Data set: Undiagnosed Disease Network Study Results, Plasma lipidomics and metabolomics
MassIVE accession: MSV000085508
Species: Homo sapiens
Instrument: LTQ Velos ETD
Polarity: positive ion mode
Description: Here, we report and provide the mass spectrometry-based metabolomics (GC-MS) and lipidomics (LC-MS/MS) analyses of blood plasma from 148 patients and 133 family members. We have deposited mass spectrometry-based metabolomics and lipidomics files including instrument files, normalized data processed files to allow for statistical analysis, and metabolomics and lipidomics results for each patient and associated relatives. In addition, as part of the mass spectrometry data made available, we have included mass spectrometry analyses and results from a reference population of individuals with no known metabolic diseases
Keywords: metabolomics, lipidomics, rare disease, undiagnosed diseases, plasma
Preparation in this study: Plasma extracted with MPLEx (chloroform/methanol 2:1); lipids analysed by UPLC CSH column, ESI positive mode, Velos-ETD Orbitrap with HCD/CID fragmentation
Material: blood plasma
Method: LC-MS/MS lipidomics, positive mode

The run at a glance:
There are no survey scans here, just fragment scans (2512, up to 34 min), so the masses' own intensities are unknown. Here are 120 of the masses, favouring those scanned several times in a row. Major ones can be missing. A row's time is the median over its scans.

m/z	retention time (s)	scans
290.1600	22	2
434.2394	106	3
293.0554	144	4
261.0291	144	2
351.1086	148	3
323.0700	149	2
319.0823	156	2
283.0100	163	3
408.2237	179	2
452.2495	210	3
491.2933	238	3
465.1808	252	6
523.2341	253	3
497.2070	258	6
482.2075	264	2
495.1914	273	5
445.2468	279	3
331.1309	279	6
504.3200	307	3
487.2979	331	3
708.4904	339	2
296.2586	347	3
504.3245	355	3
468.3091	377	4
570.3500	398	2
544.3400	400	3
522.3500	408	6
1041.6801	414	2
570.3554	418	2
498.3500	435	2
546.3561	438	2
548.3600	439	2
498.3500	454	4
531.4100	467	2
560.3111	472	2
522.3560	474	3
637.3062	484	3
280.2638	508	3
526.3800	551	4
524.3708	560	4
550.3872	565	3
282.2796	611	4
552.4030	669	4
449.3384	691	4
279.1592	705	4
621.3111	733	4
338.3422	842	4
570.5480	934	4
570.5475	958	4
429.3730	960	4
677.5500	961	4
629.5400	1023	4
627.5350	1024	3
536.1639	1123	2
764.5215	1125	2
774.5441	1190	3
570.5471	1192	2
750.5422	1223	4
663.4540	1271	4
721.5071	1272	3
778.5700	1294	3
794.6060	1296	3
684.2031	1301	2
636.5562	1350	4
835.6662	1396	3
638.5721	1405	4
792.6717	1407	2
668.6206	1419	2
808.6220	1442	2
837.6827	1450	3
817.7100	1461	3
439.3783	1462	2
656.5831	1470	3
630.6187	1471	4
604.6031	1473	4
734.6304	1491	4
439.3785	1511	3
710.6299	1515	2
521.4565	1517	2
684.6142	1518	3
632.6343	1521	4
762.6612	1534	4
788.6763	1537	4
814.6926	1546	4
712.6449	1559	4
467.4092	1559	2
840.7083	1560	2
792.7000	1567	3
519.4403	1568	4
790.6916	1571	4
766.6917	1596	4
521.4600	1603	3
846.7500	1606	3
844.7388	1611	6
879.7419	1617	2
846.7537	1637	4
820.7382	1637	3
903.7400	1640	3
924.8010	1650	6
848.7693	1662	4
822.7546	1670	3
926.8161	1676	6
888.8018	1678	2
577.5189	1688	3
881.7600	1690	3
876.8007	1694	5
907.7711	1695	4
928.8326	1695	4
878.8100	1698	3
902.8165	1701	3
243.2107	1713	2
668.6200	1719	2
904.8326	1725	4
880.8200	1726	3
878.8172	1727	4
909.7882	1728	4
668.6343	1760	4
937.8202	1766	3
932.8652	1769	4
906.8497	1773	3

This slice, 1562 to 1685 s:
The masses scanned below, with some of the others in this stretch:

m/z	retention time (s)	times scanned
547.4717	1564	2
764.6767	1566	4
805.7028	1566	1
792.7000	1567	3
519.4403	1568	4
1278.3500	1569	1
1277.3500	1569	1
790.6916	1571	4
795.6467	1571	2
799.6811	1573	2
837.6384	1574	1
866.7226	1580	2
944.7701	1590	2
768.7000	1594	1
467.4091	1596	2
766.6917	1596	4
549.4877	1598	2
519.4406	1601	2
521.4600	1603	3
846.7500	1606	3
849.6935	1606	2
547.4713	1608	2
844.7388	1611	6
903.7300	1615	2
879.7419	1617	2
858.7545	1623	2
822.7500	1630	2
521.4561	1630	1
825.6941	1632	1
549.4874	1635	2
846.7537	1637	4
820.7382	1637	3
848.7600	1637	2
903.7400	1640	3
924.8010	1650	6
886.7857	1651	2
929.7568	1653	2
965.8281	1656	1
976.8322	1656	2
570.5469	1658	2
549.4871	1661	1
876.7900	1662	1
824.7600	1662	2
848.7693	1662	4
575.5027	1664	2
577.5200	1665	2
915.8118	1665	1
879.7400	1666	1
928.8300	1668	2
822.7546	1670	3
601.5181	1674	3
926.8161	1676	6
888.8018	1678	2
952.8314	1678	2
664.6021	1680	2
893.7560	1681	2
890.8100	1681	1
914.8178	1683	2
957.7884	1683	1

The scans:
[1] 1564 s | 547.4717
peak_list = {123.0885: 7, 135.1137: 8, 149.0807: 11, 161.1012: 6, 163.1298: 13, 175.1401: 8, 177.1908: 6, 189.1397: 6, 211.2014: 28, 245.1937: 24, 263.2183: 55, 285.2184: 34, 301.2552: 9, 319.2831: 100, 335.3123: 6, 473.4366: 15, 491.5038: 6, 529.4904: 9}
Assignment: Ion formula C35H63O4+; adduct and structure open. This scan alone may not settle the call.

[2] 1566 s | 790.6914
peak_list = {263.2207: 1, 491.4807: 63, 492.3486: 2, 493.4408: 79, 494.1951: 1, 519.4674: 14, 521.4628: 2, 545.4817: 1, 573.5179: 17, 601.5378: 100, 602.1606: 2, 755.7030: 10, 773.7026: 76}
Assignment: Best ion formula, uncertain: C49H92NO6+.
Fragment ions: 601.5378 C36H73O6+ | 519.4674 C33H61NO3+• | 491.4807 C33H63O2+

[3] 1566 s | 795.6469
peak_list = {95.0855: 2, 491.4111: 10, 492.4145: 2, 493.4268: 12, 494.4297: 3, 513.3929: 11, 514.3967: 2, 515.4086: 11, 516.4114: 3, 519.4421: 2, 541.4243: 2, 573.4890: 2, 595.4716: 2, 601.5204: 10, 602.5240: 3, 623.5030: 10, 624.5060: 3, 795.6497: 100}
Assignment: Best ion formula, uncertain: C49H88NaO6+.
Fragment ions: 795.6497 precursor | 623.5030 C39H68NaO4+ | 595.4716 C37H64NaO4+ | 493.4268 C31H57O4+ | 491.4111 C31H55O4+ | 95.0855 C7H11+

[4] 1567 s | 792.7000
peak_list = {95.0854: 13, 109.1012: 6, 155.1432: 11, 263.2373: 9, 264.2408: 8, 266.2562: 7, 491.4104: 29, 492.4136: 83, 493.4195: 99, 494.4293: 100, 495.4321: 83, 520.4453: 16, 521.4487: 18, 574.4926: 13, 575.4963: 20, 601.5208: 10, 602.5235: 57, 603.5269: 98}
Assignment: Best ion formula, uncertain: C49H92NO6+. The selected precursor is its M+2 isotope peak.

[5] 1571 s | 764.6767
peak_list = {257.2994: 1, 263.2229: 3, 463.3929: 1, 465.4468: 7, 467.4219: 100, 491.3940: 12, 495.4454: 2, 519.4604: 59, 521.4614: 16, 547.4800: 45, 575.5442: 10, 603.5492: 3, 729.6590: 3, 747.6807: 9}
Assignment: Ion formula C47H90NO6+; adduct and structure open.

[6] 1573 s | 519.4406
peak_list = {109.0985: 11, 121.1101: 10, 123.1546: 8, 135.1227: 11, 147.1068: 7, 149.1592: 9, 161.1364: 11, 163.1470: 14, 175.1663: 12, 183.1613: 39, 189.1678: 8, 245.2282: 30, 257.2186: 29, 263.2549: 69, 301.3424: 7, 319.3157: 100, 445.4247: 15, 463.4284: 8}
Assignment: Best ion formula, uncertain: C33H59O4+. This scan alone may not settle the call.

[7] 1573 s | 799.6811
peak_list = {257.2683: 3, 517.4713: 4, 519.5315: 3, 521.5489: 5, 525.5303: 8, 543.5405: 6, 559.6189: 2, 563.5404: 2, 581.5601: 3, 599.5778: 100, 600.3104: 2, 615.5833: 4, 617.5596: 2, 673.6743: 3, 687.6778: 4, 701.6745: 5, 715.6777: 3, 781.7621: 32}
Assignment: Best ion formula, uncertain: C51H91O6+.
Fragment ions: 687.6778 C50H87+ | 599.5778 C41H75O2+

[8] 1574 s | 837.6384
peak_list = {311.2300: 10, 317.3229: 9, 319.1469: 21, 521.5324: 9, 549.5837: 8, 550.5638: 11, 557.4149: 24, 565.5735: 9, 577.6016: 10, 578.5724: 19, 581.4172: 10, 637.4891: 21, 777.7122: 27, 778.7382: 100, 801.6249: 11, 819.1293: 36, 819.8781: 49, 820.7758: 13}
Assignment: Best ion formula, uncertain: C51H90KO6+. Another ion of the same compound would help confirm this.

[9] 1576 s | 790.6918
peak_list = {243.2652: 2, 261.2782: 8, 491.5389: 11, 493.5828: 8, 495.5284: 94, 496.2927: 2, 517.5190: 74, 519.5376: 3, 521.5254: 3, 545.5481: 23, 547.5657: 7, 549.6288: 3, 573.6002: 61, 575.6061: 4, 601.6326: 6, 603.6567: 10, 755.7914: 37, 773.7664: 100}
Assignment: Best ion formula, uncertain: C49H92NO6+. Some main peaks are unassigned, so the spectrum may be mixed.

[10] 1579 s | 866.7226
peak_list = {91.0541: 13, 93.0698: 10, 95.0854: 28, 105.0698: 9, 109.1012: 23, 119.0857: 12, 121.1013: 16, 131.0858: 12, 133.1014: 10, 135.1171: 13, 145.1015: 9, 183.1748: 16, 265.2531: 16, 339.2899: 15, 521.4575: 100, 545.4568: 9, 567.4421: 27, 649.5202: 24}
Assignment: Lipid: TG 52:7 (C55H92O6, [M+NH4]+). Sum composition; the individual chains are not resolved.
Fragment ions: 649.5202 C43H69O4+ | 567.4421 C37H59O4+ | 545.4568 C35H61O4+ | 521.4575 C33H61O4+ | 339.2899 C21H39O3+ | 265.2531 C18H33O+ | 183.1748 C12H23O+ | 145.1015 C11H13+ | 135.1171 C10H15+ | 133.1014 C10H13+ | 131.0858 C10H11+ | 121.1013 C9H13+ | 119.0857 C9H11+ | 109.1012 C8H13+ | 105.0698 C8H9+ | 95.0854 C7H11+ | 93.0698 C7H9+ | 91.0541 C7H7+

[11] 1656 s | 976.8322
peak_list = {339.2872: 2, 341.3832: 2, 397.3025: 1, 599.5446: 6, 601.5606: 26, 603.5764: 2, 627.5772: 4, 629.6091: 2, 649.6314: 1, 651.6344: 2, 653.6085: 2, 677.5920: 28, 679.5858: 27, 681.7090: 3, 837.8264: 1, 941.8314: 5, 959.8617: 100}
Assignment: Best ion formula, uncertain: C63H110NO6+. Some main peaks are unassigned, so the spectrum may be mixed.

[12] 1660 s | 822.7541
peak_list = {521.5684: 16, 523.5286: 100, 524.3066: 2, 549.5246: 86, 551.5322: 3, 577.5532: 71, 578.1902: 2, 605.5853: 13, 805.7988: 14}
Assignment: Best ion formula, uncertain: C51H100NO6+. This scan alone may not settle the call.
Fragment ions: 605.5853 C40H77O3+ | 577.5532 C38H73O3+ | 549.5246 C36H69O3+ | 521.5684 C36H73O+

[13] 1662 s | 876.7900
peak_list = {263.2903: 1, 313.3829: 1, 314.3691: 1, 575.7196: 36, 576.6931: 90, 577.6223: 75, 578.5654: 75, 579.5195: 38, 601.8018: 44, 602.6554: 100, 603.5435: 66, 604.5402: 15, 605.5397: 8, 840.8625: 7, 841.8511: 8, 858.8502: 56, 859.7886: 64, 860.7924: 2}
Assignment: Best ion formula, uncertain: C55H104NO6+. The selected precursor is its M+2 isotope peak.

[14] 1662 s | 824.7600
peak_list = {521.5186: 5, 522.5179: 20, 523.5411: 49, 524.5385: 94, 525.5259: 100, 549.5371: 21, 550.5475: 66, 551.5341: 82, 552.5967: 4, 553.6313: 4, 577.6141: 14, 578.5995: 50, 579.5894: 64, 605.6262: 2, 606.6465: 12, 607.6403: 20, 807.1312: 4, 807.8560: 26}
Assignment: Best ion formula, uncertain: C51H100NO6+. The selected precursor is its M+2 isotope peak.

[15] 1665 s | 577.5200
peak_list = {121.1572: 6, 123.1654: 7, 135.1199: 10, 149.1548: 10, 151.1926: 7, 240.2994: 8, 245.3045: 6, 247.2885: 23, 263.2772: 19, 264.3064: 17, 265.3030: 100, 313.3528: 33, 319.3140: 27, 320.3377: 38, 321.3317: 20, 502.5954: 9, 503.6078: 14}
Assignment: Ion formula C37H69O4+; adduct and structure open. This scan alone may not settle the call.

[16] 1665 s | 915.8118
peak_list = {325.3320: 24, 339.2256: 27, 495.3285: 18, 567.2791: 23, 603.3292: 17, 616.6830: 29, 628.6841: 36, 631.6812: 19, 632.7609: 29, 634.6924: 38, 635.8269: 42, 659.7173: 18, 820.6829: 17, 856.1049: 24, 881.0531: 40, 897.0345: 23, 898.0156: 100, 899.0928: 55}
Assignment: Best ion formula, uncertain: C57H107N2O6+. Another ion of the same compound would help confirm this.

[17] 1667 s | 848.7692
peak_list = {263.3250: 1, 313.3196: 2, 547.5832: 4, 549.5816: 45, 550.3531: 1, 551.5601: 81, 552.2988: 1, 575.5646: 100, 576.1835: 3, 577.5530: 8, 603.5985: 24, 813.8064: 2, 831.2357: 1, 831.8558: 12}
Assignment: Ion formula C53H102NO6+; adduct and structure open. This scan alone may not settle the call.

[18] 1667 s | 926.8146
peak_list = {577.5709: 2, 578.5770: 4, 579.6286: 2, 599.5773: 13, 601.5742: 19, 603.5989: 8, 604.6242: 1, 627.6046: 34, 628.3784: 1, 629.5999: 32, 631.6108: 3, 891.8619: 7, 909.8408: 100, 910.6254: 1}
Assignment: Ion formula C59H108NO6+; adduct and structure open. This scan alone may not settle the call. Some main peaks are unassigned, so the spectrum may be mixed.

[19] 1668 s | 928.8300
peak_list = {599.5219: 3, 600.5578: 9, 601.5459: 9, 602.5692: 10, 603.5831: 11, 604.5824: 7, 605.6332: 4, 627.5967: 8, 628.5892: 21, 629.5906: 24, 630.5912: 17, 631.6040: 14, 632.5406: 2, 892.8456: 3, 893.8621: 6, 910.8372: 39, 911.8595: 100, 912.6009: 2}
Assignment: Best ion formula, uncertain: C59H110NO6+. Some main peaks are unassigned, so the spectrum may be mixed.

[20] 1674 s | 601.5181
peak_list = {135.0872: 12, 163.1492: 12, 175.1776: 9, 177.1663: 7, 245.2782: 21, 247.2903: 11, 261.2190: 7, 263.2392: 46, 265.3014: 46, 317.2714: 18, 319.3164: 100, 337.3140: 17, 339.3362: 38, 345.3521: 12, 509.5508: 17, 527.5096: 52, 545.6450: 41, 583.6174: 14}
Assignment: Best ion formula, uncertain: C39H69O4+.

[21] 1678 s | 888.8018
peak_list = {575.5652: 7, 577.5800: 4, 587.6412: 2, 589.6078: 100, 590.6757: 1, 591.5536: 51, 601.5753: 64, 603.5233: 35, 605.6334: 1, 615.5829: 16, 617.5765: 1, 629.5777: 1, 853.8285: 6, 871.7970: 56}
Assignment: Ion formula C56H106NO6+; adduct and structure open. This scan alone may not settle the call.
Fragment ions: 871.7970 C56H105NO5+• | 603.5233 C38H69NO4+• | 601.5753 C37H77O5+

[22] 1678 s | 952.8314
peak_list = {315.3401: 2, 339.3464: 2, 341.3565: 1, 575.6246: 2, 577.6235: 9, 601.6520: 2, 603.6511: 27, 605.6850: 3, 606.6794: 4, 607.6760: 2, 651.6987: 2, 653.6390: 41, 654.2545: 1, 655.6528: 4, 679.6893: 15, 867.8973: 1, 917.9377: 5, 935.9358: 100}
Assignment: Best ion formula, uncertain: C61H110NO6+. This scan alone may not settle the call. Some main peaks are unassigned, so the spectrum may be mixed.

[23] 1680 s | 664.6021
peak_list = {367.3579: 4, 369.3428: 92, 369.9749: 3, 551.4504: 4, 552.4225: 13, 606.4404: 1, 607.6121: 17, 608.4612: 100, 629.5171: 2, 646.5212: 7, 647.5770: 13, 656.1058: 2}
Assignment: Best ion formula, uncertain: C45H78NO2+. This scan alone may not settle the call. Some main peaks are unassigned, so the spectrum may be mixed.

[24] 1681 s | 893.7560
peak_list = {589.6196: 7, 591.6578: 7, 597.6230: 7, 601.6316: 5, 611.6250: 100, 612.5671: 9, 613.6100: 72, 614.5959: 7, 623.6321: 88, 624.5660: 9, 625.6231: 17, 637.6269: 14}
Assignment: Ion formula C56H102NaO6+; adduct and structure open. This scan alone may not settle the call.

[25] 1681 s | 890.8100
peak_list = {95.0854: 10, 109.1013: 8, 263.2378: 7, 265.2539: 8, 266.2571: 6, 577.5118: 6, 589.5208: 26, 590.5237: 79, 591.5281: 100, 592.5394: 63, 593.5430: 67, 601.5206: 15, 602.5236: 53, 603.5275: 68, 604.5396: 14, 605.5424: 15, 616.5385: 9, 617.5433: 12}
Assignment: Ion formula C56H106NO6+; adduct and structure open. The selected precursor is its M+2 isotope peak.

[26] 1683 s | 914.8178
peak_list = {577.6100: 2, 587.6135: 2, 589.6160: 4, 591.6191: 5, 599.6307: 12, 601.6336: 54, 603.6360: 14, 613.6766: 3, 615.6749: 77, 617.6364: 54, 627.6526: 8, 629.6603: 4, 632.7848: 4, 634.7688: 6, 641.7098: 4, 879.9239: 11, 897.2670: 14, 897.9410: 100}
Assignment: Best ion formula, uncertain: C58H108NO6+.

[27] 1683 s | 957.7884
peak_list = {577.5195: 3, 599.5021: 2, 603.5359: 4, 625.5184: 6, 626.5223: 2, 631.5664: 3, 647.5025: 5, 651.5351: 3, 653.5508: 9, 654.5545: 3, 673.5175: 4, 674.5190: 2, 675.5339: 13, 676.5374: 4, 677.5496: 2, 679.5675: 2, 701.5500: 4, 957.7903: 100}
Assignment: Likely formula C61H106O6 ([M+Na]+, ion C61H106NaO6+). Likely class: Glycerolipids.
Fragment ions: 957.7903 precursor | 701.5500 C45H74NaO4+ | 673.5175 C43H70NaO4+

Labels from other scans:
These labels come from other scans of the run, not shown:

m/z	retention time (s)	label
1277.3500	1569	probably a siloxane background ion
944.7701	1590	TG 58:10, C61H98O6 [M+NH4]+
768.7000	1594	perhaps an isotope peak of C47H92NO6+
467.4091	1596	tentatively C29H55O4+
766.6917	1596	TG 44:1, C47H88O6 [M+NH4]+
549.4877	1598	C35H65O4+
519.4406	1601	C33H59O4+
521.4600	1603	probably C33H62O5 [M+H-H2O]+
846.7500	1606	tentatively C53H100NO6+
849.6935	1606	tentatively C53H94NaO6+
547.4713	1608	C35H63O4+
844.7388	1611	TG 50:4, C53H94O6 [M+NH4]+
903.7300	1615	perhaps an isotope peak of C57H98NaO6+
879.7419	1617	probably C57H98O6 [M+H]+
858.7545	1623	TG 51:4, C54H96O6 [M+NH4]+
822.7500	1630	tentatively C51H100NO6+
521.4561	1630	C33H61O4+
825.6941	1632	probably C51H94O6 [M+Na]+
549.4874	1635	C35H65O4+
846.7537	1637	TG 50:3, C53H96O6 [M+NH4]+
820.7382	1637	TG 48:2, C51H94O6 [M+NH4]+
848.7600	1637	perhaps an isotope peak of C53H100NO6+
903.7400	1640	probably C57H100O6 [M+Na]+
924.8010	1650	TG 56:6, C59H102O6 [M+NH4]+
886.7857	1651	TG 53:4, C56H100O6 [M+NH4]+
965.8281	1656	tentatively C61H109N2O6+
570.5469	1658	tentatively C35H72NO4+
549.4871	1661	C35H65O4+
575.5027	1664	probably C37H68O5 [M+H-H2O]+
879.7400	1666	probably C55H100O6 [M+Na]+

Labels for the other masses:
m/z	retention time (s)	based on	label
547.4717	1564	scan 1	probably C35H63O4+
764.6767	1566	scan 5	probably C47H90NO6+
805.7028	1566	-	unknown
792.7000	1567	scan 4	perhaps an isotope peak of C49H92NO6+
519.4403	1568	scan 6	tentatively C33H59O4+
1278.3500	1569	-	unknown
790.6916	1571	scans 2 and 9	tentatively C49H92NO6+
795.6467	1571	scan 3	tentatively C49H88NaO6+
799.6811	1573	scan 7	tentatively C51H91O6+
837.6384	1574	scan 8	tentatively C51H90KO6+
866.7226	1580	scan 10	TG 52:7, C55H92O6 [M+NH4]+
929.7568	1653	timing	probably [M+Na]+ of the molecule that gives 924.8010 (TG 56:6)
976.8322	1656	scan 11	tentatively C63H110NO6+ (the spectrum may be mixed)
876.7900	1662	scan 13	perhaps an isotope peak of C55H104NO6+
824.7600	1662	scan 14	perhaps an isotope peak of C51H100NO6+
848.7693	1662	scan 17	probably C53H102NO6+
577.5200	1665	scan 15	probably C37H69O4+
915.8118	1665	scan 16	tentatively C57H107N2O6+
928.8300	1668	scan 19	tentatively C59H110NO6+ (the spectrum may be mixed)
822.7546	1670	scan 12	tentatively C51H100NO6+
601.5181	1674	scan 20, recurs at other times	tentatively C39H69O4+ (perhaps background, or a peak's tail)
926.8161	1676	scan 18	probably C59H108NO6+ (the spectrum may be mixed)
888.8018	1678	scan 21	probably C56H106NO6+
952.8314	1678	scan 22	tentatively C61H110NO6+ (the spectrum may be mixed)
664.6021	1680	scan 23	tentatively C45H78NO2+ (the spectrum may be mixed)
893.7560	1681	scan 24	probably C56H102NaO6+
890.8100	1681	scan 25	perhaps an isotope peak of C56H106NO6+
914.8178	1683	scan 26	tentatively C58H108NO6+
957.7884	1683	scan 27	probably C61H106O6 [M+Na]+

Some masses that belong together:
- At 1650 s, 2 masses probably come from one molecule, TG 56:6 (C59H102O6): 924.8010 [M+NH4]+ and 929.7568 [M+Na]+.